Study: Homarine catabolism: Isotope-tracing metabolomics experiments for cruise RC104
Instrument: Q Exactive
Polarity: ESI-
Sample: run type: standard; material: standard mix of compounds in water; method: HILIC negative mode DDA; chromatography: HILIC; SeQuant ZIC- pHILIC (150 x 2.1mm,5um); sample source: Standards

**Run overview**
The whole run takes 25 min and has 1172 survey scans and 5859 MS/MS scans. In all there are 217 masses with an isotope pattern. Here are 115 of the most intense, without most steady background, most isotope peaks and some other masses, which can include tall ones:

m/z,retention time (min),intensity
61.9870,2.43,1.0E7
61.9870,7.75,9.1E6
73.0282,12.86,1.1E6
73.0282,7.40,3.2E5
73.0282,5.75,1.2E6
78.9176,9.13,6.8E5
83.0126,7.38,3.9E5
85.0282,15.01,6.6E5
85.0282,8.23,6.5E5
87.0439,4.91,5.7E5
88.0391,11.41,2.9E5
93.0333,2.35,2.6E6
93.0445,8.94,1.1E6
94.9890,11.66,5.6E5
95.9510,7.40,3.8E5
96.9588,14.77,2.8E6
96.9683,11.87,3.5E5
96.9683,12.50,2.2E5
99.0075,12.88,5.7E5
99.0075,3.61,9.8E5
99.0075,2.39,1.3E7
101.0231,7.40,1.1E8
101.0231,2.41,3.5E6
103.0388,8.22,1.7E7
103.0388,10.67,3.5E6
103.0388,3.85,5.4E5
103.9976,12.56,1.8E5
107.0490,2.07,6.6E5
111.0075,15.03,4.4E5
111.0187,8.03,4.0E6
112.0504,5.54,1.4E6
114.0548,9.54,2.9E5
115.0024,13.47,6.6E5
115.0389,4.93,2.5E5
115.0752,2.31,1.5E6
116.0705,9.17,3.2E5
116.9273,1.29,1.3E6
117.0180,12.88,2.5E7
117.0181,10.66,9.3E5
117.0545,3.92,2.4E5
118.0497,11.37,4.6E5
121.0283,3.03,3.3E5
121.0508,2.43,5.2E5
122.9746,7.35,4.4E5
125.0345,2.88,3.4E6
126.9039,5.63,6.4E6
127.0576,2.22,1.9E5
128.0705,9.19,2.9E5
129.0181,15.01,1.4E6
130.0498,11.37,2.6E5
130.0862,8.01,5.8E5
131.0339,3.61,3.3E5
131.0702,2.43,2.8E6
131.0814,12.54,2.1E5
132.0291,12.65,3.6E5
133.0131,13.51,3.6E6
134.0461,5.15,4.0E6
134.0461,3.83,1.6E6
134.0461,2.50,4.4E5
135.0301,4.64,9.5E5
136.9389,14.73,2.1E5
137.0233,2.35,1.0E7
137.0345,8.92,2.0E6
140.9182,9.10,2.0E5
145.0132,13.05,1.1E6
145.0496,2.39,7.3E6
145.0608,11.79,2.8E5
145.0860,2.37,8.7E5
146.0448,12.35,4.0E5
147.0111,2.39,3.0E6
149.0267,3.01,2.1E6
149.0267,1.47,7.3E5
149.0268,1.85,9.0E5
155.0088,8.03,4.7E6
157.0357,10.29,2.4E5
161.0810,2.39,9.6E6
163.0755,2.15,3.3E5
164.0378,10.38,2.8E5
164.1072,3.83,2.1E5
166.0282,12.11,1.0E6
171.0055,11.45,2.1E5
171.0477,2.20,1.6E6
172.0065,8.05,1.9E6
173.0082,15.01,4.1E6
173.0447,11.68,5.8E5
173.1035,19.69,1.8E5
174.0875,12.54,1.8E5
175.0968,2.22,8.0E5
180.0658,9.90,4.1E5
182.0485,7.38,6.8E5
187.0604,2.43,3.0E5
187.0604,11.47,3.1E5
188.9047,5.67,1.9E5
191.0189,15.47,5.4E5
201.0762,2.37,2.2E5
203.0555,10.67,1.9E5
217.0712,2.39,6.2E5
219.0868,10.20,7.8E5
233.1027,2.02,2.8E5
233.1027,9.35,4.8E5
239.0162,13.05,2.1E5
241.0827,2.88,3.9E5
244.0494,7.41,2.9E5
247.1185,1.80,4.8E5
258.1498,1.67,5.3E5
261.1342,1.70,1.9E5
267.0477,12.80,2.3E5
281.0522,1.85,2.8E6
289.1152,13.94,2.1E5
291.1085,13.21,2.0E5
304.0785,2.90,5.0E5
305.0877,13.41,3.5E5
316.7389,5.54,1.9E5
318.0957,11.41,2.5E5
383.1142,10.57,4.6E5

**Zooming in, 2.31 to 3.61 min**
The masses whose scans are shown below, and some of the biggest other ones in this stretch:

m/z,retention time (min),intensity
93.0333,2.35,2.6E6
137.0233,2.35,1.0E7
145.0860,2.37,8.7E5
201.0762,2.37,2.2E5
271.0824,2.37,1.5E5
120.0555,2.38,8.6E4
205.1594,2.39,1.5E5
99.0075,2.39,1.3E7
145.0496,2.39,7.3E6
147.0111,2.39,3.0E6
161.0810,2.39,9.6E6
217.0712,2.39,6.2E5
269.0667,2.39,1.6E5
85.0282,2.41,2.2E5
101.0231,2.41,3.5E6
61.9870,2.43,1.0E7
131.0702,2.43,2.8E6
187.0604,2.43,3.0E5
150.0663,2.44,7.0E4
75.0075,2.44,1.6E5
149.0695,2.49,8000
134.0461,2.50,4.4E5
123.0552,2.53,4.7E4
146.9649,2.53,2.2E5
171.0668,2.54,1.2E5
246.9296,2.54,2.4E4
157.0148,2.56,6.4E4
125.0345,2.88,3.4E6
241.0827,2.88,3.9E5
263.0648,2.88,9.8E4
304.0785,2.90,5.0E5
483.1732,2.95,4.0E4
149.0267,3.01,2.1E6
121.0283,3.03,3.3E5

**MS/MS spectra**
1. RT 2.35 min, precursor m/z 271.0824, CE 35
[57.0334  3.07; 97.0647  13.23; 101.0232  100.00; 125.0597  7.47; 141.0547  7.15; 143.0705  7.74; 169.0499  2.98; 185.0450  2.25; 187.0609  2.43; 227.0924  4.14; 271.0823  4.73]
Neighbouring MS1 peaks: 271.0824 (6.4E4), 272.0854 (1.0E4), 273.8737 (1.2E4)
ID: Tentative composition C12H15O7-.
Structure candidates for C12H16O7 [M-H]-, most likely first: 6% CC=C(O)C(=O)OCCCC(C(=O)O)=C(C)C(=O)O; 4% CC1(C)OC(=O)C(=C(CCCCO)C(=O)O)C(=O)O1; 3% acetyl 2-ethyl-3-oxo-2-(3-oxobutanoyloxy)butanoate, CCC(OC(=O)CC(C)=O)(C(C)=O)C(=O)OC(C)=O; 87% not listed
Peaks: 97.0647: C6H9O-; 101.0232: C4H5O3-; 125.0597: C7H9O2-; 141.0547: C7H9O3-; 143.0705: C7H11O3-; 271.0823: C12H15O7- (precursor)

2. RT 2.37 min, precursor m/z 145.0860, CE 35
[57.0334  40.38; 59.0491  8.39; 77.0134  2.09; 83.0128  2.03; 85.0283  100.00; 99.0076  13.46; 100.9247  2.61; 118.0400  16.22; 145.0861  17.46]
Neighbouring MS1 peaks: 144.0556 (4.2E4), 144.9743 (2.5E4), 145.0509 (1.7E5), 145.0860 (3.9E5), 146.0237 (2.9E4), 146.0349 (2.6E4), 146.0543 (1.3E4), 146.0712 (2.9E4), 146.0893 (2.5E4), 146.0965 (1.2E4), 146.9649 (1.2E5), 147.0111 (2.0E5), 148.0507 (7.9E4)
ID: Likely formula C7H14O3 ([M-H]-, ion C7H13O3-).
Peaks: 57.0334: C3H5O-; 59.0491: C3H7O-; 85.0283: C4H5O2-; 145.0861: C7H13O3- (precursor)

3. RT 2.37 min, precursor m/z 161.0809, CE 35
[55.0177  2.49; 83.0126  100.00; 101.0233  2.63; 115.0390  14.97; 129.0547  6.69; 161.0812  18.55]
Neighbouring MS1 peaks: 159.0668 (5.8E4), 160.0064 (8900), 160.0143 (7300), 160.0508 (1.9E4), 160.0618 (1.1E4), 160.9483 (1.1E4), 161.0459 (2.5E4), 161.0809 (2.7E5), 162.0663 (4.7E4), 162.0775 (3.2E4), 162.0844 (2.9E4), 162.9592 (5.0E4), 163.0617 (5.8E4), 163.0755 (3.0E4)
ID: Tentative composition C7H13O4-. Another ion of the same compound would help confirm this.
Peaks: 83.0126: C4H3O2-; 115.0390: C5H7O3-; 129.0547: C6H9O3-; 161.0812: C7H13O4- (precursor)

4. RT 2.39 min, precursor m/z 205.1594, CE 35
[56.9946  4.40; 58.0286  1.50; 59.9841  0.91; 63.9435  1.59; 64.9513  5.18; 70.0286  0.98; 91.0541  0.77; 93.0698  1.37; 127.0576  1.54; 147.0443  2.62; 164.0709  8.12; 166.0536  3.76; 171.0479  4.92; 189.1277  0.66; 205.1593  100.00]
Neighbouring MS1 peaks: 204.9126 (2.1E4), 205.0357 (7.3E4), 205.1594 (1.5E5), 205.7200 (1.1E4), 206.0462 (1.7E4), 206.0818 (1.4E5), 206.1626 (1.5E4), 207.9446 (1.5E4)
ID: Fragments with one fitting formula: 93.0698 C7H9-, 91.0541 C7H7-.

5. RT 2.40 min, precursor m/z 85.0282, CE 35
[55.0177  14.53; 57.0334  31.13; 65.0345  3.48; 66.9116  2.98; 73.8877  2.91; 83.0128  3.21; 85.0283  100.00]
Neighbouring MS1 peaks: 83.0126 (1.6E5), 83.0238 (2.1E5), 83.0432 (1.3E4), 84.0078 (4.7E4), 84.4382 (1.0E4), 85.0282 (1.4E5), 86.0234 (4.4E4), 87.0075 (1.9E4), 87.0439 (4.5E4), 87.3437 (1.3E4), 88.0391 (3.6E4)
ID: Mass differences fit CO to 57.0334, CH2O to 55.0177. Fragments with one fitting formula: 83.0128 C4H3O2-, 57.0334 C3H5O-, 55.0177 C3H3O-.

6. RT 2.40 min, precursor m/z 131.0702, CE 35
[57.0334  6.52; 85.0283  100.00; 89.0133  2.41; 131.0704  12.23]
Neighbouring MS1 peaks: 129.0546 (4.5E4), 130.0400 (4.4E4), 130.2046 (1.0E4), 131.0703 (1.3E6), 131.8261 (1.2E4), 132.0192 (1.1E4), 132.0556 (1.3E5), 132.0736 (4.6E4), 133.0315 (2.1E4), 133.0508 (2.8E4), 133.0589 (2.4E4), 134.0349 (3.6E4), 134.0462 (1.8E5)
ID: Likely formula C6H12O3 ([M-H]-, ion C6H11O3-).
Peaks: 57.0334: C3H5O-; 85.0283: C4H5O2-; 131.0704: C6H11O3- (precursor)

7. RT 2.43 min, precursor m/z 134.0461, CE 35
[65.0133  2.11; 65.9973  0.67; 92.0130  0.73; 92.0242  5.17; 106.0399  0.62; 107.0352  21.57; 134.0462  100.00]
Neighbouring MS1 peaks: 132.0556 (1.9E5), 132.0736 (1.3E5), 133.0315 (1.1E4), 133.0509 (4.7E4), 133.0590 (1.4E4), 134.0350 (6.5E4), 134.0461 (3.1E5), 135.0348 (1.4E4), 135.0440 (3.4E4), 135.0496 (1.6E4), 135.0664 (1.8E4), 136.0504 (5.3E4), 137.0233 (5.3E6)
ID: Mass differences fit HCN to 107.0352. Formula candidates: C4H8NO4-, score 0.29.

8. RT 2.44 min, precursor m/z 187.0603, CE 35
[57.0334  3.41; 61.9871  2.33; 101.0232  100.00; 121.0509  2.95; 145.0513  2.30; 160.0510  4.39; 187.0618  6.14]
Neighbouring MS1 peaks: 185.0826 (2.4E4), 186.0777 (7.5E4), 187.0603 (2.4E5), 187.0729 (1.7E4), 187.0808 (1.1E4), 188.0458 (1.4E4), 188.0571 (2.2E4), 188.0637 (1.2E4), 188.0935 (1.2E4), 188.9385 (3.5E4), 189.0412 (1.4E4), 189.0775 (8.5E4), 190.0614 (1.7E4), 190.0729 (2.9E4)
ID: Tentative composition C8H11O5-.
Peaks: 101.0232: C4H5O3-

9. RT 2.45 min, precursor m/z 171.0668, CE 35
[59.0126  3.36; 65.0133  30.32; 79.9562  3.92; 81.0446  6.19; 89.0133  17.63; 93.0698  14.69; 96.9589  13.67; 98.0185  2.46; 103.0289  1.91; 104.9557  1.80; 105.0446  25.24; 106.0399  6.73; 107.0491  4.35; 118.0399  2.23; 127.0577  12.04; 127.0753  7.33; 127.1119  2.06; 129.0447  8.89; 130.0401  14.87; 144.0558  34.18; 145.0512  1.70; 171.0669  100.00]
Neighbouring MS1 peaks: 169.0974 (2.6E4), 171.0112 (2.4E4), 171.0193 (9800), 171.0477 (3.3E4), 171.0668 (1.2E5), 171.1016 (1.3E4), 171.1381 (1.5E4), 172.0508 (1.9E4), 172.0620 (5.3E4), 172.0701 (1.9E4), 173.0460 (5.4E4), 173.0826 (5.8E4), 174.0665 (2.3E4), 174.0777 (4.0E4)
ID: Mass differences fit HCN to 144.0558, CO2 to 127.0753, CH2O2 + H2O to 107.0491. Fragments with one fitting formula: 93.0698 C7H9-, 81.0446 C4H5N2-, 59.0126 C2H3O2-. Formula candidates: C9H7N4-, score 0.36.

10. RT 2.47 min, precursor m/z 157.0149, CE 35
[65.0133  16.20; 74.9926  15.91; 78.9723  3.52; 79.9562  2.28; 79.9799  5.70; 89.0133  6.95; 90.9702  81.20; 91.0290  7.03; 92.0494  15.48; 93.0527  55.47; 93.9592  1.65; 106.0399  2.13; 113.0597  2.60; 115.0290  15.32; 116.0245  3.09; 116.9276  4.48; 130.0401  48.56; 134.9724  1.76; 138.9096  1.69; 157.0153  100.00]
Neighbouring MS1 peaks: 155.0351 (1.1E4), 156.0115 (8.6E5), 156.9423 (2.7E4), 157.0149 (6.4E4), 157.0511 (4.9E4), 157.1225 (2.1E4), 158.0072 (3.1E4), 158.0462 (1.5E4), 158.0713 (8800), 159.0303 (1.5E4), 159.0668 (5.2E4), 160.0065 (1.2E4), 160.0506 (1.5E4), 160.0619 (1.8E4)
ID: Fragments with one fitting formula: 92.0494 C6H6N-, 91.0290 C5H3N2-. The spectrum may be mixed.

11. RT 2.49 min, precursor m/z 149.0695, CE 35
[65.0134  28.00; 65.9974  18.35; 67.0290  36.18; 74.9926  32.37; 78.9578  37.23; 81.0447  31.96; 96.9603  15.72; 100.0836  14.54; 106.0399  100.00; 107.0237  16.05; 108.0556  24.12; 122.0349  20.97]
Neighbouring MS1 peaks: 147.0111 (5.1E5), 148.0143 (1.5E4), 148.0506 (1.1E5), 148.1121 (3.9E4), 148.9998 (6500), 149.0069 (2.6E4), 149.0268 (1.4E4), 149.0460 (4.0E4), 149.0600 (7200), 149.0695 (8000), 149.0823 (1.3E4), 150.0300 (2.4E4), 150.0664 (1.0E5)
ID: Fragments with one fitting formula: 81.0447 C4H5N2-, 67.0290 C3H3N2-. The spectrum may be mixed.

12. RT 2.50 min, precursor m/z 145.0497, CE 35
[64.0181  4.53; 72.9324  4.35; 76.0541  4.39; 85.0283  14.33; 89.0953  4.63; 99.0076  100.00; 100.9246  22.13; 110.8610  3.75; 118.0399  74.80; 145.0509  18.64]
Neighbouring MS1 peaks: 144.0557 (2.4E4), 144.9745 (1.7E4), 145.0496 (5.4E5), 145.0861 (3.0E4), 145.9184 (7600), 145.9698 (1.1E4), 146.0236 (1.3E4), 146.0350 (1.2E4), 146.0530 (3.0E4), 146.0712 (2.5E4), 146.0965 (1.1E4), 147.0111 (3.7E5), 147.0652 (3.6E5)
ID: Mass differences fit C2H6O to 99.0076, C2H4O2 to 85.0283. Fragments with one fitting formula: 99.0076 C4H3O3-, 85.0283 C4H5O2-.

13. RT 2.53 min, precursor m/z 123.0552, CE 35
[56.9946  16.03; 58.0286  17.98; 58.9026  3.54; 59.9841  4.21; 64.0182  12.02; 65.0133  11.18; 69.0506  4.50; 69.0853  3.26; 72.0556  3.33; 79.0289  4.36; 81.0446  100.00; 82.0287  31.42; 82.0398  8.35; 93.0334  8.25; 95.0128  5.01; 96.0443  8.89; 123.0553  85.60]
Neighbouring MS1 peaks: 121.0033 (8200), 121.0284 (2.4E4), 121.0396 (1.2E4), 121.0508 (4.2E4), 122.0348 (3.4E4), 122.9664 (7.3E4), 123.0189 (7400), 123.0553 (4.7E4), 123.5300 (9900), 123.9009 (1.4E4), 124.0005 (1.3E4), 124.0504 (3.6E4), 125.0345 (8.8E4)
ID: Mass differences fit C2H2O to 81.0446. Fragments with one fitting formula: 82.0287 C4H4NO-, 81.0446 C4H5N2-, 64.0182 C4H2N-. The spectrum may be mixed.

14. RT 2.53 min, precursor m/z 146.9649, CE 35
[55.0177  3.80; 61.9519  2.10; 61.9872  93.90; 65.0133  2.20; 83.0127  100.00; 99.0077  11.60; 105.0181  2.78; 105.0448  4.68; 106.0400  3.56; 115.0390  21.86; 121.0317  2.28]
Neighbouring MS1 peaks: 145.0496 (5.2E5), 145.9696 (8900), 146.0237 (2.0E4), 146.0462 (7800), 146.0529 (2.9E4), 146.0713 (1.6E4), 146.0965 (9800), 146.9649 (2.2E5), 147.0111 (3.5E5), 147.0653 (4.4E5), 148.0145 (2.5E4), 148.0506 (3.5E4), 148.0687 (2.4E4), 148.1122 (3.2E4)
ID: Unknown. The spectrum may be mixed.

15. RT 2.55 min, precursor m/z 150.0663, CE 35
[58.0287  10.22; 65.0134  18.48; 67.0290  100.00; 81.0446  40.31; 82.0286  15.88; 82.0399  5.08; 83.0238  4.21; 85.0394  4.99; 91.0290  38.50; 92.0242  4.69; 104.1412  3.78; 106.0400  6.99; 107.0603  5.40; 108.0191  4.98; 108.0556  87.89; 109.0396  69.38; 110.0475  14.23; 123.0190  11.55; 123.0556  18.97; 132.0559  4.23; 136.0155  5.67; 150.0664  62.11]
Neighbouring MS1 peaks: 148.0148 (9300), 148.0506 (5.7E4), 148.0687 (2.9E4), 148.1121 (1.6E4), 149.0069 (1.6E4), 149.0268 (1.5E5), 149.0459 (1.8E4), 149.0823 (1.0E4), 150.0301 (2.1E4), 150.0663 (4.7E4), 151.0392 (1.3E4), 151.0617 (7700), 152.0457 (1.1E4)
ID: Mass differences fit C2H2O to 108.0556. Formula candidates: C7H8N3O-, score 0.73. The first would be C7H9N3O as [M-H]-. Assuming C7H8N3O-: peaks explained: 132.0559 C7H6N3-, 123.0556 C6H7N2O-, 109.0396 C5H5N2O-, 108.0556 C5H6N3-, 108.0191 C4H2N3O-, 107.0603 C6H7N2-, 106.0400 C5H4N3-, 92.0242 C4H2N3-, 91.0290 C5H3N2-, 85.0394 C3H5N2O-, 83.0238 C3H3N2O-, 82.0399 C3H4N3-, 82.0286 C4H4NO-, 81.0446 C4H5N2-, 67.0290 C3H3N2-, 65.0134 C3HN2-, 58.0287 C2H4NO-.

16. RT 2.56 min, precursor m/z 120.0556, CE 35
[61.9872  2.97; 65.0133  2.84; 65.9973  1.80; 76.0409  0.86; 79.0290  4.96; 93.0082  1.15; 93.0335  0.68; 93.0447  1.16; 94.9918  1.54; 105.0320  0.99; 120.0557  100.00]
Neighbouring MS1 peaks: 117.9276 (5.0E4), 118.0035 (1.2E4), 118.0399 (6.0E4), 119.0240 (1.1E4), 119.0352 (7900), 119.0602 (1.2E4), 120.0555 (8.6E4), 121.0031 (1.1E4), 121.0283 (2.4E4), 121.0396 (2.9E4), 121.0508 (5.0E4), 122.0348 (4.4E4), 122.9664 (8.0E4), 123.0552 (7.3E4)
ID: Mass differences fit HCN to 93.0447. Fragments with one fitting formula: 93.0447 C5H5N2-, 79.0290 C4H3N2-.

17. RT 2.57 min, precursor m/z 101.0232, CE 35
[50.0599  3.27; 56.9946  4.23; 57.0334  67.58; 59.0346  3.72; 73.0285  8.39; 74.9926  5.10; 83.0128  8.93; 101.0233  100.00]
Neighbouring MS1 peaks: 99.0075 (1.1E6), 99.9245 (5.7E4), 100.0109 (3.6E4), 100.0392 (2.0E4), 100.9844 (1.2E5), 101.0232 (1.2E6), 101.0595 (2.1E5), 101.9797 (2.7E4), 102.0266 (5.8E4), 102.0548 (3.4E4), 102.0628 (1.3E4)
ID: The ion is C4H5O3-.
Peaks: 57.0334: C3H5O-; 73.0285: C3H5O2-; 83.0128: C4H3O2-; 101.0233: C4H5O3- (precursor)

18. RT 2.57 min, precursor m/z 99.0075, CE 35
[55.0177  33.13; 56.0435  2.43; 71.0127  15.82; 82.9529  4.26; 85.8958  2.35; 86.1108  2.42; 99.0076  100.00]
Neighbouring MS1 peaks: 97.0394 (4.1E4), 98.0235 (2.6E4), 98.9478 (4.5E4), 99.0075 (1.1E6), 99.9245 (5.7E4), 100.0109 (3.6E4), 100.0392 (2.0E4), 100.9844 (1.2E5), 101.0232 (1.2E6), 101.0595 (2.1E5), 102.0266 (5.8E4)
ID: Likely formula C4H4O3 ([M-H]-, ion C4H3O3-).
Structure candidates for C4H4O3 [M-H]-, most likely first: 30% Succinic anhydride, O=C1CCC(=O)O1; 3% 3-acetyloxiran-2-one, CC(=O)C1OC1=O; 67% not listed
Peaks: 55.0177: C3H3O-; 71.0127: C3H3O2-; 99.0076: C4H3O3- (precursor)

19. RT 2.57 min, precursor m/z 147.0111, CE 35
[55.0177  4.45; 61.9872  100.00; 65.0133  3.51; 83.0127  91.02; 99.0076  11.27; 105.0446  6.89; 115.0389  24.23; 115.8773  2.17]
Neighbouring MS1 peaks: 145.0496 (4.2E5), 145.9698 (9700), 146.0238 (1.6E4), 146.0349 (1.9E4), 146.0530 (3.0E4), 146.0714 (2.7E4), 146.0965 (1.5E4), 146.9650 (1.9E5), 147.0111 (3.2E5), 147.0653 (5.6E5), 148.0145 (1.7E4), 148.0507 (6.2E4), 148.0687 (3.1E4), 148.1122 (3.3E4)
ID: Fragments with one fitting formula: 115.0389 C5H7O3-, 99.0076 C4H3O3-, 83.0127 C4H3O2-. The spectrum may be mixed.

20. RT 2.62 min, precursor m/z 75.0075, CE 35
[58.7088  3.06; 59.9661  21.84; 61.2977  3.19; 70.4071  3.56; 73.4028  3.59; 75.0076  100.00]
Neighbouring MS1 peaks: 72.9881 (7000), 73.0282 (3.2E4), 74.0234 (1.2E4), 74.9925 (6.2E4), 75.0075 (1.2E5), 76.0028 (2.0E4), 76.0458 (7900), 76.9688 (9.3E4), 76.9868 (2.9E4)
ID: Reads as inorganic or metal-containing ion. This scan alone may not settle the call.

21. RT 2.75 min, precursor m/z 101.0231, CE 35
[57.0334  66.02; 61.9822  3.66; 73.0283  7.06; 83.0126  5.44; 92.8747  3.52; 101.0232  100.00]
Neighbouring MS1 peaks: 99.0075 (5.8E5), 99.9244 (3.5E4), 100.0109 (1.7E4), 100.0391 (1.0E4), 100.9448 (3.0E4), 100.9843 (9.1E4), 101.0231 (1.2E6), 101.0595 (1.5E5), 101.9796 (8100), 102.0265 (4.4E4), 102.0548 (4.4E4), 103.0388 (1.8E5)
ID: The ion is C4H5O3-.
Peaks: 57.0334: C3H5O-; 73.0283: C3H5O2-; 83.0126: C4H3O2-; 101.0232: C4H5O3- (precursor)

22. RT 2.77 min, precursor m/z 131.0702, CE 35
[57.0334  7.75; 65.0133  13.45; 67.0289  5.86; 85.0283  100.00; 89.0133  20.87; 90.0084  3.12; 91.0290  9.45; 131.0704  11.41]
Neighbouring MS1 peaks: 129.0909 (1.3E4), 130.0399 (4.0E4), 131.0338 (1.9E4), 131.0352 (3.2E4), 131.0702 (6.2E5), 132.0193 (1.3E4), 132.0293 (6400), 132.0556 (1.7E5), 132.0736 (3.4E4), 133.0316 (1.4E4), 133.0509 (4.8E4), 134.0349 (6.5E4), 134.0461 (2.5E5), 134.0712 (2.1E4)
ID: Likely formula C6H12O3 ([M-H]-, ion C6H11O3-).
Peaks: 57.0334: C3H5O-; 85.0283: C4H5O2-; 131.0704: C6H11O3- (precursor)

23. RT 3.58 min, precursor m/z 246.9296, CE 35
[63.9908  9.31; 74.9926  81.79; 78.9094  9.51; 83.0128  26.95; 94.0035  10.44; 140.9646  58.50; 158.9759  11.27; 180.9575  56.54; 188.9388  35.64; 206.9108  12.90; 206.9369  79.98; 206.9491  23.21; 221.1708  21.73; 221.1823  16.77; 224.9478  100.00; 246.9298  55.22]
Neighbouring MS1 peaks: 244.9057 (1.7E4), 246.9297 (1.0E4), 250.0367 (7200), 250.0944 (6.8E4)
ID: Reads as inorganic or metal-containing ion.

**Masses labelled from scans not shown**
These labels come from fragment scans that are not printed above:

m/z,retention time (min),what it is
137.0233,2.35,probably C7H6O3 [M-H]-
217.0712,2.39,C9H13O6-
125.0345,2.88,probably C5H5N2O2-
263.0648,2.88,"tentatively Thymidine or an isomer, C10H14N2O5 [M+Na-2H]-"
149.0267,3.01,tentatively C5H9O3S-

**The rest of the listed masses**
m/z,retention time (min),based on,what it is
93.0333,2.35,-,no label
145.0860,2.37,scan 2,probably C7H14O3 [M-H]-
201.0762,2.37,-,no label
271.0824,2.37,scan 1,tentatively C12H15O7-
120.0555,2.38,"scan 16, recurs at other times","no label (perhaps background, or a peak's tail)"
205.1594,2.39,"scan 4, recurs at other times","no label (perhaps background, or a peak's tail)"
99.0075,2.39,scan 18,probably C4H4O3 [M-H]-
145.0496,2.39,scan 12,no label
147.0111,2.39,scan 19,no label
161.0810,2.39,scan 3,tentatively C7H13O4-
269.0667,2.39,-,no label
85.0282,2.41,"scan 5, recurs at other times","no label (perhaps background, or a peak's tail)"
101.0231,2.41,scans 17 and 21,C4H5O3-
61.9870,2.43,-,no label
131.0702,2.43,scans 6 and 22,probably C6H12O3 [M-H]-
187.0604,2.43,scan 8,tentatively C8H11O5-
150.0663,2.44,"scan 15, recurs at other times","no label (perhaps background, or a peak's tail)"
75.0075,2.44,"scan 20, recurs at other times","probably an inorganic or metal-containing ion (perhaps background, or a peak's tail)"
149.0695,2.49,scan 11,no label
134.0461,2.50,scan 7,no label
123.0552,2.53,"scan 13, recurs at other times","no label (perhaps background, or a peak's tail)"
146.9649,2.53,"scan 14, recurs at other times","no label (perhaps background, or a peak's tail)"
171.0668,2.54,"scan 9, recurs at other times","no label (perhaps background, or a peak's tail)"
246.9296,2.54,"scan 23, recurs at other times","probably an inorganic or metal-containing ion (perhaps background, or a peak's tail)"
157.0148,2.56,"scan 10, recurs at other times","no label (perhaps background, or a peak's tail)"
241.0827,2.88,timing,probably [M-H]- of the molecule that gives 263.0648 (tentatively Thymidine or an isomer)
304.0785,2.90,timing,probably [M+NO3]- of the molecule that gives 263.0648 (tentatively Thymidine or an isomer)
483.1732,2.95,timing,probably [2M-H]- of the molecule that gives 263.0648 (tentatively Thymidine or an isomer)
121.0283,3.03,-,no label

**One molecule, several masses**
- At 2.88 min, 4 masses probably come from one molecule, tentatively Thymidine or an isomer (C10H14N2O5): 263.0648 [M+Na-2H]-, 241.0827 [M-H]-, 304.0785 [M+NO3]- and 483.1732 [2M-H]-.